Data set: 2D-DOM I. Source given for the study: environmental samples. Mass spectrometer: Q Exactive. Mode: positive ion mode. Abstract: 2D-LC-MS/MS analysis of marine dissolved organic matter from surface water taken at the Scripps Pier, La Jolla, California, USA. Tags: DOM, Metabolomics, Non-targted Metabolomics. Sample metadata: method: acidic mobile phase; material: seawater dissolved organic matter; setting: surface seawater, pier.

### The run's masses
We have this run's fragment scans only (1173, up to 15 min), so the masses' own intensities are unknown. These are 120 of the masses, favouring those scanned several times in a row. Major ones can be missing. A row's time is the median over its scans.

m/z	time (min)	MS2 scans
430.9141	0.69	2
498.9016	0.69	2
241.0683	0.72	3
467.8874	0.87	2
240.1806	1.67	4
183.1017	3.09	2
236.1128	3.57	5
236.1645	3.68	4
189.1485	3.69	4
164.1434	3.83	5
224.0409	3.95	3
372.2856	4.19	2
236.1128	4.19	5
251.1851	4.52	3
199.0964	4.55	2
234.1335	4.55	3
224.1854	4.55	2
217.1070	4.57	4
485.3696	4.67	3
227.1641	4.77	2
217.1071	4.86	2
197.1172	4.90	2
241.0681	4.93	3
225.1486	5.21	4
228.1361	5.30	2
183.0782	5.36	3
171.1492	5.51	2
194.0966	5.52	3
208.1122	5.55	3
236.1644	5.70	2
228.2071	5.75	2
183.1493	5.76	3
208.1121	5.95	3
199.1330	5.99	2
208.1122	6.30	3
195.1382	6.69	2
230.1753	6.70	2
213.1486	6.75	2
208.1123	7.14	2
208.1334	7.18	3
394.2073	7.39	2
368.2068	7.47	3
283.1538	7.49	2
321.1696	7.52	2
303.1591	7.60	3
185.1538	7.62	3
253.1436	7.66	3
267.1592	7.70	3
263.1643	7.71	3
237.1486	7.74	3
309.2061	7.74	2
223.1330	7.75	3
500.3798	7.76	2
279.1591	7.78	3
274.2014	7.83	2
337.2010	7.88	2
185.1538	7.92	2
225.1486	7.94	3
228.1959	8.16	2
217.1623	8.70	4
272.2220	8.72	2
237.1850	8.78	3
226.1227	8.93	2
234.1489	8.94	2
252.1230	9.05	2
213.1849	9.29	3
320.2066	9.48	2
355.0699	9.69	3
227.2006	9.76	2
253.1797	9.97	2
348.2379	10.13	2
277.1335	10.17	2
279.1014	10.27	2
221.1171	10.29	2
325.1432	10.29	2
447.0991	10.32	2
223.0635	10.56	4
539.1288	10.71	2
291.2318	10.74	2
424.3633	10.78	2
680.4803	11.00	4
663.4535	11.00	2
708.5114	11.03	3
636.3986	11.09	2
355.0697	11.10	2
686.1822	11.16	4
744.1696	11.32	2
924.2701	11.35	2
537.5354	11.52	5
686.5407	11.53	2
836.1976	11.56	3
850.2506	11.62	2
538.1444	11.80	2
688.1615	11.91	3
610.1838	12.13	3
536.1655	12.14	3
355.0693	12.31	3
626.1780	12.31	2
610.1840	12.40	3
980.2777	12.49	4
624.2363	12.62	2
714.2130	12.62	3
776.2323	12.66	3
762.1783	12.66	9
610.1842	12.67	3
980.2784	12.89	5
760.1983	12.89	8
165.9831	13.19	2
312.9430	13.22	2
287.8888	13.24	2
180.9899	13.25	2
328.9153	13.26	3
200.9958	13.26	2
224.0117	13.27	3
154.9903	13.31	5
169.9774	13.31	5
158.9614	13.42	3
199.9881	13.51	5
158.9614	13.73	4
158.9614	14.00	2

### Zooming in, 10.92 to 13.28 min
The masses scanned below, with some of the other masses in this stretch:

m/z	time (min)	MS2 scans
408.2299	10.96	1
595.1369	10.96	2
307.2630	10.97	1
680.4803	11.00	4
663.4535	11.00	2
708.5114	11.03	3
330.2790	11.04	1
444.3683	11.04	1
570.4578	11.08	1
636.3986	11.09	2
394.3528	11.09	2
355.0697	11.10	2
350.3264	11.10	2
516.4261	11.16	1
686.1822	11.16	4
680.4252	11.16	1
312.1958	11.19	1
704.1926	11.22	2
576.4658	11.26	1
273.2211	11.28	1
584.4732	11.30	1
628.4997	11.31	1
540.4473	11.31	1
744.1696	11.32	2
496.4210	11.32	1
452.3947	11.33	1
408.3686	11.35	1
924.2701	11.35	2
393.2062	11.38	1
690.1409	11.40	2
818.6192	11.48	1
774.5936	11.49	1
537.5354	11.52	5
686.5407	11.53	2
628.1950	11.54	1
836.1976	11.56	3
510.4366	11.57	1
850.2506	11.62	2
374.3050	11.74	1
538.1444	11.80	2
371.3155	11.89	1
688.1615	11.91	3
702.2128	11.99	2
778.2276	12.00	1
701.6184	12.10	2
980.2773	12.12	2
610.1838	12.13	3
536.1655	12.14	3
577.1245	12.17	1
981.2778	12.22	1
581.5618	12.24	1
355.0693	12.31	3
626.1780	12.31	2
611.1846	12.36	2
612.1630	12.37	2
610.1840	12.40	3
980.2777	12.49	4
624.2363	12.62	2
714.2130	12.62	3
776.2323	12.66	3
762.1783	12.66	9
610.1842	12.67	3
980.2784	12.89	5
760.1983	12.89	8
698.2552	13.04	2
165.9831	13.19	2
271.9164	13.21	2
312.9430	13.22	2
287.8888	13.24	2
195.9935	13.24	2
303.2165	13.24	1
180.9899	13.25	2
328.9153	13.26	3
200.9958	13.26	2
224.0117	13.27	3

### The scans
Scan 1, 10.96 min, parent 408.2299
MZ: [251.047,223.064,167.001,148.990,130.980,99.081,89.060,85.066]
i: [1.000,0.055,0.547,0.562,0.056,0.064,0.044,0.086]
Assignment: Low-mass fragments fit 99.081 C6H11O+, 85.066 C5H9O+.

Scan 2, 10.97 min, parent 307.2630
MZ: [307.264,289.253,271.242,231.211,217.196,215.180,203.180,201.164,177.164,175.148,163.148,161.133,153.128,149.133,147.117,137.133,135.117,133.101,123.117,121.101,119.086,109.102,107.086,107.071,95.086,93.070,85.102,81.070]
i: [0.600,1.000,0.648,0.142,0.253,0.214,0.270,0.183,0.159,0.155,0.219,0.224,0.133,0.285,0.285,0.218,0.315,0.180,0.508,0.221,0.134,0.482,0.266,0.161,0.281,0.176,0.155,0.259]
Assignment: The ion is C20H35O2+. Estimated probability 1.00.
Peak formulas, by exact mass:
  m/z 81.070 C6H9+
  m/z 85.102 C6H13+
  m/z 93.070 C7H9+
  m/z 95.086 C7H11+
  m/z 107.086 C8H11+
  m/z 109.102 C8H13+
  m/z 119.086 C9H11+
  m/z 121.101 C9H13+
  m/z 123.117 C9H15+
  m/z 133.101 C10H13+
  m/z 135.117 C10H15+
  m/z 137.133 C10H17+
  m/z 147.117 C11H15+
  m/z 149.133 C11H17+
  m/z 153.128 C10H17O+
  m/z 161.133 C12H17+
  m/z 163.148 C12H19+
  m/z 175.148 C13H19+
  m/z 177.164 C13H21+
  m/z 203.180 C15H23+
  m/z 217.196 C16H25+
  m/z 231.211 C17H27+
  m/z 271.242 C20H31+
  m/z 289.253 C20H33O+
  m/z 307.264 C20H35O2+ (precursor)

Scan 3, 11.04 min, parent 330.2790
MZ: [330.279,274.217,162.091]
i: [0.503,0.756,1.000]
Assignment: The ion is C22H36NO+. Estimated probability 1.00.
Peak formulas, by exact mass:
  m/z 162.091 C10H12NO+
  m/z 274.217 C18H28NO+
  m/z 330.279 C22H36NO+ (precursor)
Possible structures for C22H35NO [M+H]+ (probability):
  1-(2,4,6-tritert-butylphenyl)pyrrolidin-2-one, CC(C)(C)c1cc(C(C)(C)C)c(N2CCCC2=O)c(C(C)(C)C)c1: 13%
  N-(2,4,6-tritert-butylphenyl)but-2-enamide, CC=CC(=O)Nc1c(C(C)(C)C)cc(C(C)(C)C)cc1C(C)(C)C: 9%
  not listed: 78%

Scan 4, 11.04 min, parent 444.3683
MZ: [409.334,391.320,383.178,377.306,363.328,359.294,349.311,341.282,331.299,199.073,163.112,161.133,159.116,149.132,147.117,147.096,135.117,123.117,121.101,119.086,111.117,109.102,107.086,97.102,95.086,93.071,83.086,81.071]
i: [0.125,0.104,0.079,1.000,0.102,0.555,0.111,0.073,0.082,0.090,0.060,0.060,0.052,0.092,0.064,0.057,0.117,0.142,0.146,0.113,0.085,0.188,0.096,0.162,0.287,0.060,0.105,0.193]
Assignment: The ion is C25H50NO5+. Estimated probability 1.00.
Peak formulas, by exact mass:
  m/z 81.071 C6H9+
  m/z 83.086 C6H11+
  m/z 93.071 C7H9+
  m/z 95.086 C7H11+
  m/z 97.102 C7H13+
  m/z 107.086 C8H11+
  m/z 109.102 C8H13+
  m/z 111.117 C8H15+
  m/z 119.086 C9H11+
  m/z 121.101 C9H13+
  m/z 123.117 C9H15+
  m/z 135.117 C10H15+
  m/z 147.117 C11H15+
  m/z 149.132 C11H17+
  m/z 159.116 C12H15+
  m/z 161.133 C12H17+
  m/z 163.112 C11H15O+
  m/z 331.299 C23H39O+
  m/z 349.311 C23H41O2+
  m/z 359.294 C24H39O2+
  m/z 377.306 C24H41O3+
  m/z 391.320 C25H43O3+

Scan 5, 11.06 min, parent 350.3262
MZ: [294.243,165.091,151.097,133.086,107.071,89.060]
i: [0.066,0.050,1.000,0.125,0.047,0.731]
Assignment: Ion C19H44NO4+, likely [M+NH4]+ of C19H40O4; structure open. Estimated probability 0.93.
Peak formulas, by exact mass:
  m/z 107.071 C4H11O3+
  m/z 151.097 C6H15O4+
Possible structures for C19H40O4 [M+NH4]+ (probability):
  2-[2-(2-tridecoxyethoxy)ethoxy]ethanol, CCCCCCCCCCCCCOCCOCCOCCO: 50%
  2-[2-(2-tridecan-2-yloxyethoxy)ethoxy]ethanol, CCCCCCCCCCCC(C)OCCOCCOCCO: 9%
  not listed: 41%

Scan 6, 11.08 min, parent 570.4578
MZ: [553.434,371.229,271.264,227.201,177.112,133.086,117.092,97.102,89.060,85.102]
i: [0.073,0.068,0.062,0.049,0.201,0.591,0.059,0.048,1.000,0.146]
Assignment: Level 3: related to the [M+NH4]+ ion of Polidocanol, CCCCCCCCCCCCOCCOCCOCCOCCOCCOCCOCCOCCOCCO, with -CH2O (-30.0106 Da). So [M+NH4]+ of C29H60O9. The scaffold is a hypothesis.
Peak formulas, by exact mass:
  m/z 85.102 C6H13+
  m/z 89.060 C4H9O2+
  m/z 97.102 C7H13+
  m/z 117.092 C6H13O2+
  m/z 133.086 C6H13O3+
  m/z 177.112 C8H17O4+
  m/z 271.264 C17H35O2+
  m/z 371.229 C16H35O9+

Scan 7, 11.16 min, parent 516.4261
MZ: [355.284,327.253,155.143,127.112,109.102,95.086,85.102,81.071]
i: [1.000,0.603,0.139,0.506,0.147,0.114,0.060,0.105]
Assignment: Ion C29H58NO6+, likely [M+NH4]+ of C29H54O6; structure open. Estimated probability 0.97.
Peak formulas, by exact mass:
  m/z 81.071 C6H9+
  m/z 85.102 C6H13+
  m/z 95.086 C7H11+
  m/z 109.102 C8H13+
  m/z 127.112 C8H15O+
  m/z 155.143 C10H19O+
  m/z 327.253 C19H35O4+
  m/z 355.284 C21H39O4+

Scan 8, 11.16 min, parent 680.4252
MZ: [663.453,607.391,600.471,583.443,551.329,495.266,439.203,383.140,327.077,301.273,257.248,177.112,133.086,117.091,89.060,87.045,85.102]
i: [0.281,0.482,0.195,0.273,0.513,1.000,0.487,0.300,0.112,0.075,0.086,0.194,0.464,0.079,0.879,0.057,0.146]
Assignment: Best ion formula, uncertain: C30H66NO13S+.

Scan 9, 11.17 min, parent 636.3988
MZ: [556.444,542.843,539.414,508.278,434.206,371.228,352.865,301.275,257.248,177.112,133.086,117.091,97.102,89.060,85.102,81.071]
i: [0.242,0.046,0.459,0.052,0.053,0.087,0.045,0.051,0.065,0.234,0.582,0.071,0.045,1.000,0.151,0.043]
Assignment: [M+NH4]+ of C28H58O12S; probably CCCCCCCCCCCCOCCOCCOCCOCCOCCOCCOCCOCCOS(=O)(=O)O or a near isomer. Estimated probability 0.71. Class: Organic sulfuric acids and derivatives.
Peak formulas, by exact mass:
  m/z 81.071 C6H9+
  m/z 85.102 C6H13+
  m/z 89.060 C4H9O2+
  m/z 97.102 C7H13+
  m/z 117.091 C6H13O2+
  m/z 133.086 C6H13O3+
  m/z 177.112 C8H17O4+
  m/z 257.248 C16H33O2+
  m/z 301.275 C18H37O3+
  m/z 371.228 C16H35O9+
  m/z 434.206 C16H36NO10S+

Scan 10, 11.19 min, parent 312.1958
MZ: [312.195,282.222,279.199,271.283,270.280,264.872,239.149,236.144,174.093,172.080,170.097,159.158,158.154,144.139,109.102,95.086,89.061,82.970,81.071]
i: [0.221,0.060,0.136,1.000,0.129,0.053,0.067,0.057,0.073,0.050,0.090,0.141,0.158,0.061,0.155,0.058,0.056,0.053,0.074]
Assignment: Low-mass fragments fit 170.097 C12H12N+, 158.154 C9H20NO+, 144.139 C8H18NO+, 109.102 C8H13+, 95.086 C7H11+, 81.071 C6H9+.

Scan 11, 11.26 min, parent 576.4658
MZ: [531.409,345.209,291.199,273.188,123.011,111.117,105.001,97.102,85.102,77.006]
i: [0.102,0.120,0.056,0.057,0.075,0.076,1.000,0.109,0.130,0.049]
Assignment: The ion is C32H66NO5S+. Estimated probability 0.96. Class: Carboxylic acids and derivatives.
Peak formulas, by exact mass:
  m/z 77.006 C2H5OS+
  m/z 85.102 C6H13+
  m/z 97.102 C7H13+
  m/z 105.001 C3H5O2S+
  m/z 111.117 C8H15+
  m/z 123.011 C3H7O3S+
  m/z 273.188 C15H29O2S+
  m/z 291.199 C15H31O3S+
  m/z 531.409 C30H59O5S+

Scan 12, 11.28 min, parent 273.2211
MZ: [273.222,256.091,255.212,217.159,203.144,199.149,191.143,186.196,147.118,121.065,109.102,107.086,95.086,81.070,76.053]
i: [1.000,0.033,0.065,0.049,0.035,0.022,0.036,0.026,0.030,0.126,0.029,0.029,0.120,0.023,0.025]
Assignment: The ion is C19H29O+. Estimated probability 1.00.
Peak formulas, by exact mass:
  m/z 81.070 C6H9+
  m/z 95.086 C7H11+
  m/z 107.086 C8H11+
  m/z 109.102 C8H13+
  m/z 121.065 C8H9O+
  m/z 147.118 C11H15+
  m/z 191.143 C13H19O+
  m/z 199.149 C15H19+
  m/z 203.144 C14H19O+
  m/z 217.159 C15H21O+
  m/z 255.212 C19H27+
  m/z 273.222 C19H29O+ (precursor)

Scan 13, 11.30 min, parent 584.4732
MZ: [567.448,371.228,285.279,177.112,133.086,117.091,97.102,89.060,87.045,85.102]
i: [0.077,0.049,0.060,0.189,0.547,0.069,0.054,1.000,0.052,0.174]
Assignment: [M+NH4]+ of C30H62O9; a weak lead is CCCCCCCCCCCCCCOCCOCCOCCOCCOCCOCCOCCOCCO or something close to it. Estimated probability 0.65. Class: Organooxygen compounds.
Peak formulas, by exact mass:
  m/z 85.102 C6H13+
  m/z 87.045 C4H7O2+
  m/z 89.060 C4H9O2+
  m/z 97.102 C7H13+
  m/z 117.091 C6H13O2+
  m/z 133.086 C6H13O3+
  m/z 177.112 C8H17O4+
  m/z 285.279 C18H37O2+
  m/z 371.228 C16H35O9+
  m/z 567.448 C30H63O9+

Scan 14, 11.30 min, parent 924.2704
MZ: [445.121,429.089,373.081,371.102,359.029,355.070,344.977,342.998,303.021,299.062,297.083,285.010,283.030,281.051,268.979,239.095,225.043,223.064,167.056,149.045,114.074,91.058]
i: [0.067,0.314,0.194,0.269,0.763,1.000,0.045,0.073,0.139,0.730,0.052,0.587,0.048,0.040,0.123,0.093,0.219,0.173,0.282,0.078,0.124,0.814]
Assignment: Likely siloxane background ion. Estimated probability 0.95.

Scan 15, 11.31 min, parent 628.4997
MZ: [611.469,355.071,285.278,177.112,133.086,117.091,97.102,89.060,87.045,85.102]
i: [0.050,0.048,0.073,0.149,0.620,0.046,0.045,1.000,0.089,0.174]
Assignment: [M+NH4]+ of C32H66O10; a weak lead is CCCCCCCCCCCCCCOCCOCCOCCOCCOCCOCCOCCOCCOCCO or something close to it. Estimated probability 0.62.
Peak formulas, by exact mass:
  m/z 85.102 C6H13+
  m/z 87.045 C4H7O2+
  m/z 89.060 C4H9O2+
  m/z 97.102 C7H13+
  m/z 117.091 C6H13O2+
  m/z 133.086 C6H13O3+
  m/z 177.112 C8H17O4+

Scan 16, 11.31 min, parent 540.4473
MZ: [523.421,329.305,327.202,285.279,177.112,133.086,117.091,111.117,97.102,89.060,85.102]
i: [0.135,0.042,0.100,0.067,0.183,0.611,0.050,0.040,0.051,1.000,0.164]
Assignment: [M+NH4]+ of C28H58O8; a weak lead is CCCCCCCCCCCCCCOCCOCCOCCOCCOCCOCCOCCO or something close to it. Estimated probability 0.53.
Peak formulas, by exact mass:
  m/z 85.102 C6H13+
  m/z 97.102 C7H13+
  m/z 111.117 C8H15+
  m/z 117.091 C6H13O2+
  m/z 285.279 C18H37O2+
  m/z 327.202 C14H31O8+
  m/z 523.421 C28H59O8+

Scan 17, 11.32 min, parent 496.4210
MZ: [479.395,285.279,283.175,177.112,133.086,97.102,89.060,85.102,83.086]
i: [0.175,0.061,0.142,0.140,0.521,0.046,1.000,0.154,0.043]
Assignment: [M+NH4]+ of C26H54O7; a weak lead is 3,6,9,12,15,18-Hexaoxadotriacontan-1-ol, CCCCCCCCCCCCCCOCCOCCOCCOCCOCCOCCO or something close to it. Estimated probability 0.59. Class: Organooxygen compounds.
Peak formulas, by exact mass:
  m/z 83.086 C6H11+
  m/z 85.102 C6H13+
  m/z 97.102 C7H13+
  m/z 283.175 C12H27O7+
  m/z 479.395 C26H55O7+

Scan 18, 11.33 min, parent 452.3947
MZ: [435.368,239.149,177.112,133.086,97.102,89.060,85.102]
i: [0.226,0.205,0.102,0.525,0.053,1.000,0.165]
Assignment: [M+NH4]+ of C24H50O6; a weak lead is CCCCCCCCCCCCCCOCCOCCOCCOCCOCCO or something close to it. Estimated probability 0.54. Class: Organooxygen compounds.
Peak formulas, by exact mass:
  m/z 85.102 C6H13+
  m/z 97.102 C7H13+
  m/z 239.149 C10H23O6+
  m/z 435.368 C24H51O6+

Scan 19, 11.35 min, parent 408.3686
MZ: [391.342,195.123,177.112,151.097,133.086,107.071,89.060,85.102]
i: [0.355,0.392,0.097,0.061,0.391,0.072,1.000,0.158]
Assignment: [M+NH4]+ of C22H46O5; a weak lead is 2-[2-[2-(2-tetradecoxyethoxy)ethoxy]ethoxy]ethanol, CCCCCCCCCCCCCCOCCOCCOCCOCCO or something close to it. Estimated probability 0.69. Class: Organooxygen compounds.
Peak formulas, by exact mass:
  m/z 85.102 C6H13+
  m/z 107.071 C4H11O3+
  m/z 151.097 C6H15O4+
  m/z 195.123 C8H19O5+
  m/z 391.342 C22H47O5+

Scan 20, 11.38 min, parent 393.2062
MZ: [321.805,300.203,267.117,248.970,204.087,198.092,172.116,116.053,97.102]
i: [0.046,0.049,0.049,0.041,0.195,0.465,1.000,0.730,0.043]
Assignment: Ion C18H37N2OS3+, likely [M+H]+ of C18H36N2OS3; structure open. This scan alone may not settle the call. Estimated probability 0.70.
Peak formulas, by exact mass:
  m/z 97.102 C7H13+
  m/z 116.053 C5H10NS+
  m/z 172.116 C9H18NS+

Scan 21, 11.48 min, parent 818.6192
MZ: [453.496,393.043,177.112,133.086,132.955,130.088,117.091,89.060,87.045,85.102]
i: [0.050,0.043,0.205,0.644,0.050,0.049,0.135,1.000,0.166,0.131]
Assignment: Ion C41H88NO14+, likely [M+NH4]+ of C41H84O14; structure open. Estimated probability 0.83.
Peak formulas, by exact mass:
  m/z 85.102 C6H13+
  m/z 87.045 C4H7O2+
  m/z 89.060 C4H9O2+
  m/z 117.091 C6H13O2+
  m/z 133.086 C6H13O3+
  m/z 177.112 C8H17O4+
Possible structures for C41H84O14 [M+NH4]+ (probability):
  CCCCCCCCCCCCCCCOCCOCCOCCOCCOCCOCCOCCOCCOCCOCCOCCOCCOCCO: 50%
  not listed: 50%

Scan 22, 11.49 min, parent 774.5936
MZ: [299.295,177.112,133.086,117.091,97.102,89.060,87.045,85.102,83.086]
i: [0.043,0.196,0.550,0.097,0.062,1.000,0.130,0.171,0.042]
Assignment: Ion C39H84NO13+, likely [M+NH4]+ of C39H80O13; structure open. Estimated probability 0.98. Class: Organooxygen compounds.
Peak formulas, by exact mass:
  m/z 83.086 C6H11+
  m/z 85.102 C6H13+
  m/z 87.045 C4H7O2+
  m/z 89.060 C4H9O2+
  m/z 97.102 C7H13+
  m/z 117.091 C6H13O2+
  m/z 133.086 C6H13O3+
  m/z 177.112 C8H17O4+
  m/z 299.295 C19H39O2+
Possible structures for C39H80O13 [M+NH4]+ (probability):
  CCCCCCCCCCCCCCCOCCOCCOCCOCCOCCOCCOCCOCCOCCOCCOCCOCCO: 49%
  not listed: 51%

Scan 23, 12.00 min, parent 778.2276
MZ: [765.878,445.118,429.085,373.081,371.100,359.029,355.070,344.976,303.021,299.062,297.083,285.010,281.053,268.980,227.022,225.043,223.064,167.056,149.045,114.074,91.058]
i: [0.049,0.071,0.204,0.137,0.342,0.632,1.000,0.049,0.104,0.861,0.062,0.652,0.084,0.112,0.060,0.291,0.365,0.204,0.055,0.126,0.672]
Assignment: Likely siloxane background ion. Estimated probability 0.95.

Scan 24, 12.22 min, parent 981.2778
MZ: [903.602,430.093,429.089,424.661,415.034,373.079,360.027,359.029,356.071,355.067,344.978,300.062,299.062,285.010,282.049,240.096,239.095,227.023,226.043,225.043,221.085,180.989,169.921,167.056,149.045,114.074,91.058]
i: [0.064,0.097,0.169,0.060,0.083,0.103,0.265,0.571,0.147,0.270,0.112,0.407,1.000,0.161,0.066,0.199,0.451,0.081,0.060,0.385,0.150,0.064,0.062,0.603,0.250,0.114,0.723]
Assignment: Likely siloxane background ion. Estimated probability 0.95.

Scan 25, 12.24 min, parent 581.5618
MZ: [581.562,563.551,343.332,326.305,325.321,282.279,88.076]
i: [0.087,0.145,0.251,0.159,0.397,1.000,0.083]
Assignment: [M+H]+ of C36H72N2O3; a weak lead is CCCCCCCCCCCCCCCC(=O)NCCN(CCO)C(=O)CCCCCCCCCCCCCCC or something close to it. Estimated probability 0.57. Class: Fatty Acyls.
Peak formulas, by exact mass:
  m/z 88.076 C4H10NO+
  m/z 282.279 C18H36NO+
  m/z 325.321 C20H41N2O+
  m/z 326.305 C20H40NO2+
  m/z 343.332 C20H43N2O2+
  m/z 563.551 C36H71N2O2+
  m/z 581.562 C36H73N2O3+ (precursor)

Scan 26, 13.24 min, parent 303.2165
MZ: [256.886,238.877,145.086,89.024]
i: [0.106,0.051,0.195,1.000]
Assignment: Ranked ion formulas (unconfirmed): C16H31O5+, score 0.67. The first would be C16H30O5 as [M+H]+. If C16H31O5+: fragments: 145.086 C7H13O3+, 89.024 C3H5O3+.

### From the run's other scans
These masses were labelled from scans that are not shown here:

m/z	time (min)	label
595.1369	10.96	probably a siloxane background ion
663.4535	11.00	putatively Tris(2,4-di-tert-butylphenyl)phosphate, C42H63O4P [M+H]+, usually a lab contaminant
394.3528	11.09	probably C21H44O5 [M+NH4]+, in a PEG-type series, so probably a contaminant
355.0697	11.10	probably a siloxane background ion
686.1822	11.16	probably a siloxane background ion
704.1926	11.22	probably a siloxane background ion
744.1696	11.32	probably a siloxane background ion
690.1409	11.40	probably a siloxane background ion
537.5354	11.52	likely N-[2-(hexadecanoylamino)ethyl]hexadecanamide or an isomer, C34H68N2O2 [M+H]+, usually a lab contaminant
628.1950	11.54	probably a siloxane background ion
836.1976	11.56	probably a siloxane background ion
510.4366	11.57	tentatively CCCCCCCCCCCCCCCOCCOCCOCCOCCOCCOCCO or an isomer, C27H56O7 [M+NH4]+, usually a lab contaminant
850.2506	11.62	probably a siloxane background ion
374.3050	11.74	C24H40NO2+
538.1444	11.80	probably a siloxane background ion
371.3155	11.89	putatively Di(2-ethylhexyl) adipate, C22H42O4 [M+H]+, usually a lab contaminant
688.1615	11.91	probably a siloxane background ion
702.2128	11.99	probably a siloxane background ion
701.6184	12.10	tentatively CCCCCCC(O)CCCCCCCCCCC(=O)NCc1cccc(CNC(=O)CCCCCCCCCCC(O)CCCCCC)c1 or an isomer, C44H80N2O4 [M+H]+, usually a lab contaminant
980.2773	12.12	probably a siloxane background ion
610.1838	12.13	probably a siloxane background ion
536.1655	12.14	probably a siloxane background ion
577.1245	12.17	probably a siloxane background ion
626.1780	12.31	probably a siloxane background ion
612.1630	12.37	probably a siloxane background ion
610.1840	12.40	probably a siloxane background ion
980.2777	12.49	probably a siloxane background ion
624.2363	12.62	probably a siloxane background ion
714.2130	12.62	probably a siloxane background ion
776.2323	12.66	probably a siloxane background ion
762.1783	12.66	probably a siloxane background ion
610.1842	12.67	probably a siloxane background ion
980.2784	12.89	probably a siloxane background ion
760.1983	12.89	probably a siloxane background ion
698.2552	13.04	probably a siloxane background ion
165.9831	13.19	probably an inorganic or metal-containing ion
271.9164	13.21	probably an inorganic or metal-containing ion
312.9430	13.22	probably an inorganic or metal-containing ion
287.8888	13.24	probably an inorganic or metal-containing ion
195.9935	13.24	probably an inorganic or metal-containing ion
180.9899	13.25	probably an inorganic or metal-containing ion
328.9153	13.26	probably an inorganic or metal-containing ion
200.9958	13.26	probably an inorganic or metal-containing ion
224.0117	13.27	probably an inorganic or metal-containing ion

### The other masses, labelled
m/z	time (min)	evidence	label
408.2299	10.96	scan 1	unassigned
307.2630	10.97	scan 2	C20H35O2+
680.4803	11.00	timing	probably [M+NH4]+ of the molecule that gives 663.4535 (putatively Tris(2,4-di-tert-butylphenyl)phosphate), usually a lab contaminant
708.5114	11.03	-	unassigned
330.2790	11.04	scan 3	C22H36NO+
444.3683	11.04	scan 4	C25H50NO5+
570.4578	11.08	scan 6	probably C29H60O9 [M+NH4]+, in a PEG-type series, so probably a contaminant
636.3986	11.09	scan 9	likely CCCCCCCCCCCCOCCOCCOCCOCCOCCOCCOCCOCCOS(=O)(=O)O or an isomer, C28H58O12S [M+NH4]+, usually a lab contaminant
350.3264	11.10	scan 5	probably C19H40O4 [M+NH4]+, in a PEG-type series, so probably a contaminant
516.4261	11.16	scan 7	probably C29H54O6 [M+NH4]+
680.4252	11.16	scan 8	tentatively C30H66NO13S+, in a PEG-type series, so probably a contaminant
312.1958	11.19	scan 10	unassigned
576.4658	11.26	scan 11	C32H66NO5S+
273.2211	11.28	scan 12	C19H29O+
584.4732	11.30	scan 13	tentatively CCCCCCCCCCCCCCOCCOCCOCCOCCOCCOCCOCCOCCO or an isomer, C30H62O9 [M+NH4]+, usually a lab contaminant
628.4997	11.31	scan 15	tentatively CCCCCCCCCCCCCCOCCOCCOCCOCCOCCOCCOCCOCCOCCO or an isomer, C32H66O10 [M+NH4]+, usually a lab contaminant
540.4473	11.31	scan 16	tentatively CCCCCCCCCCCCCCOCCOCCOCCOCCOCCOCCOCCO or an isomer, C28H58O8 [M+NH4]+, usually a lab contaminant
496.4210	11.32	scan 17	tentatively 3,6,9,12,15,18-Hexaoxadotriacontan-1-ol or an isomer, C26H54O7 [M+NH4]+, usually a lab contaminant
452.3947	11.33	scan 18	tentatively CCCCCCCCCCCCCCOCCOCCOCCOCCOCCO or an isomer, C24H50O6 [M+NH4]+, usually a lab contaminant
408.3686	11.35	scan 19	tentatively 2-[2-[2-(2-tetradecoxyethoxy)ethoxy]ethoxy]ethanol or an isomer, C22H46O5 [M+NH4]+, usually a lab contaminant
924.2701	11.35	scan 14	probably a siloxane background ion
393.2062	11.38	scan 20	probably C18H36N2OS3 [M+H]+
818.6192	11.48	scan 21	probably C41H84O14 [M+NH4]+
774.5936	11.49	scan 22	probably C39H80O13 [M+NH4]+
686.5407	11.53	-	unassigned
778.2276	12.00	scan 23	probably a siloxane background ion
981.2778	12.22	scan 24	probably a siloxane background ion
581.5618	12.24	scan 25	tentatively CCCCCCCCCCCCCCCC(=O)NCCN(CCO)C(=O)CCCCCCCCCCCCCCC or an isomer, C36H72N2O3 [M+H]+, usually a lab contaminant
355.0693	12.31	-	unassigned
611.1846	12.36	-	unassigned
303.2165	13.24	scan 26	unassigned

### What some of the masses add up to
- At 11.00 min, 2 masses probably come from one molecule, putatively Tris(2,4-di-tert-butylphenyl)phosphate (C42H63O4P), usually a lab contaminant: 663.4535 [M+H]+ and 680.4803 [M+NH4]+.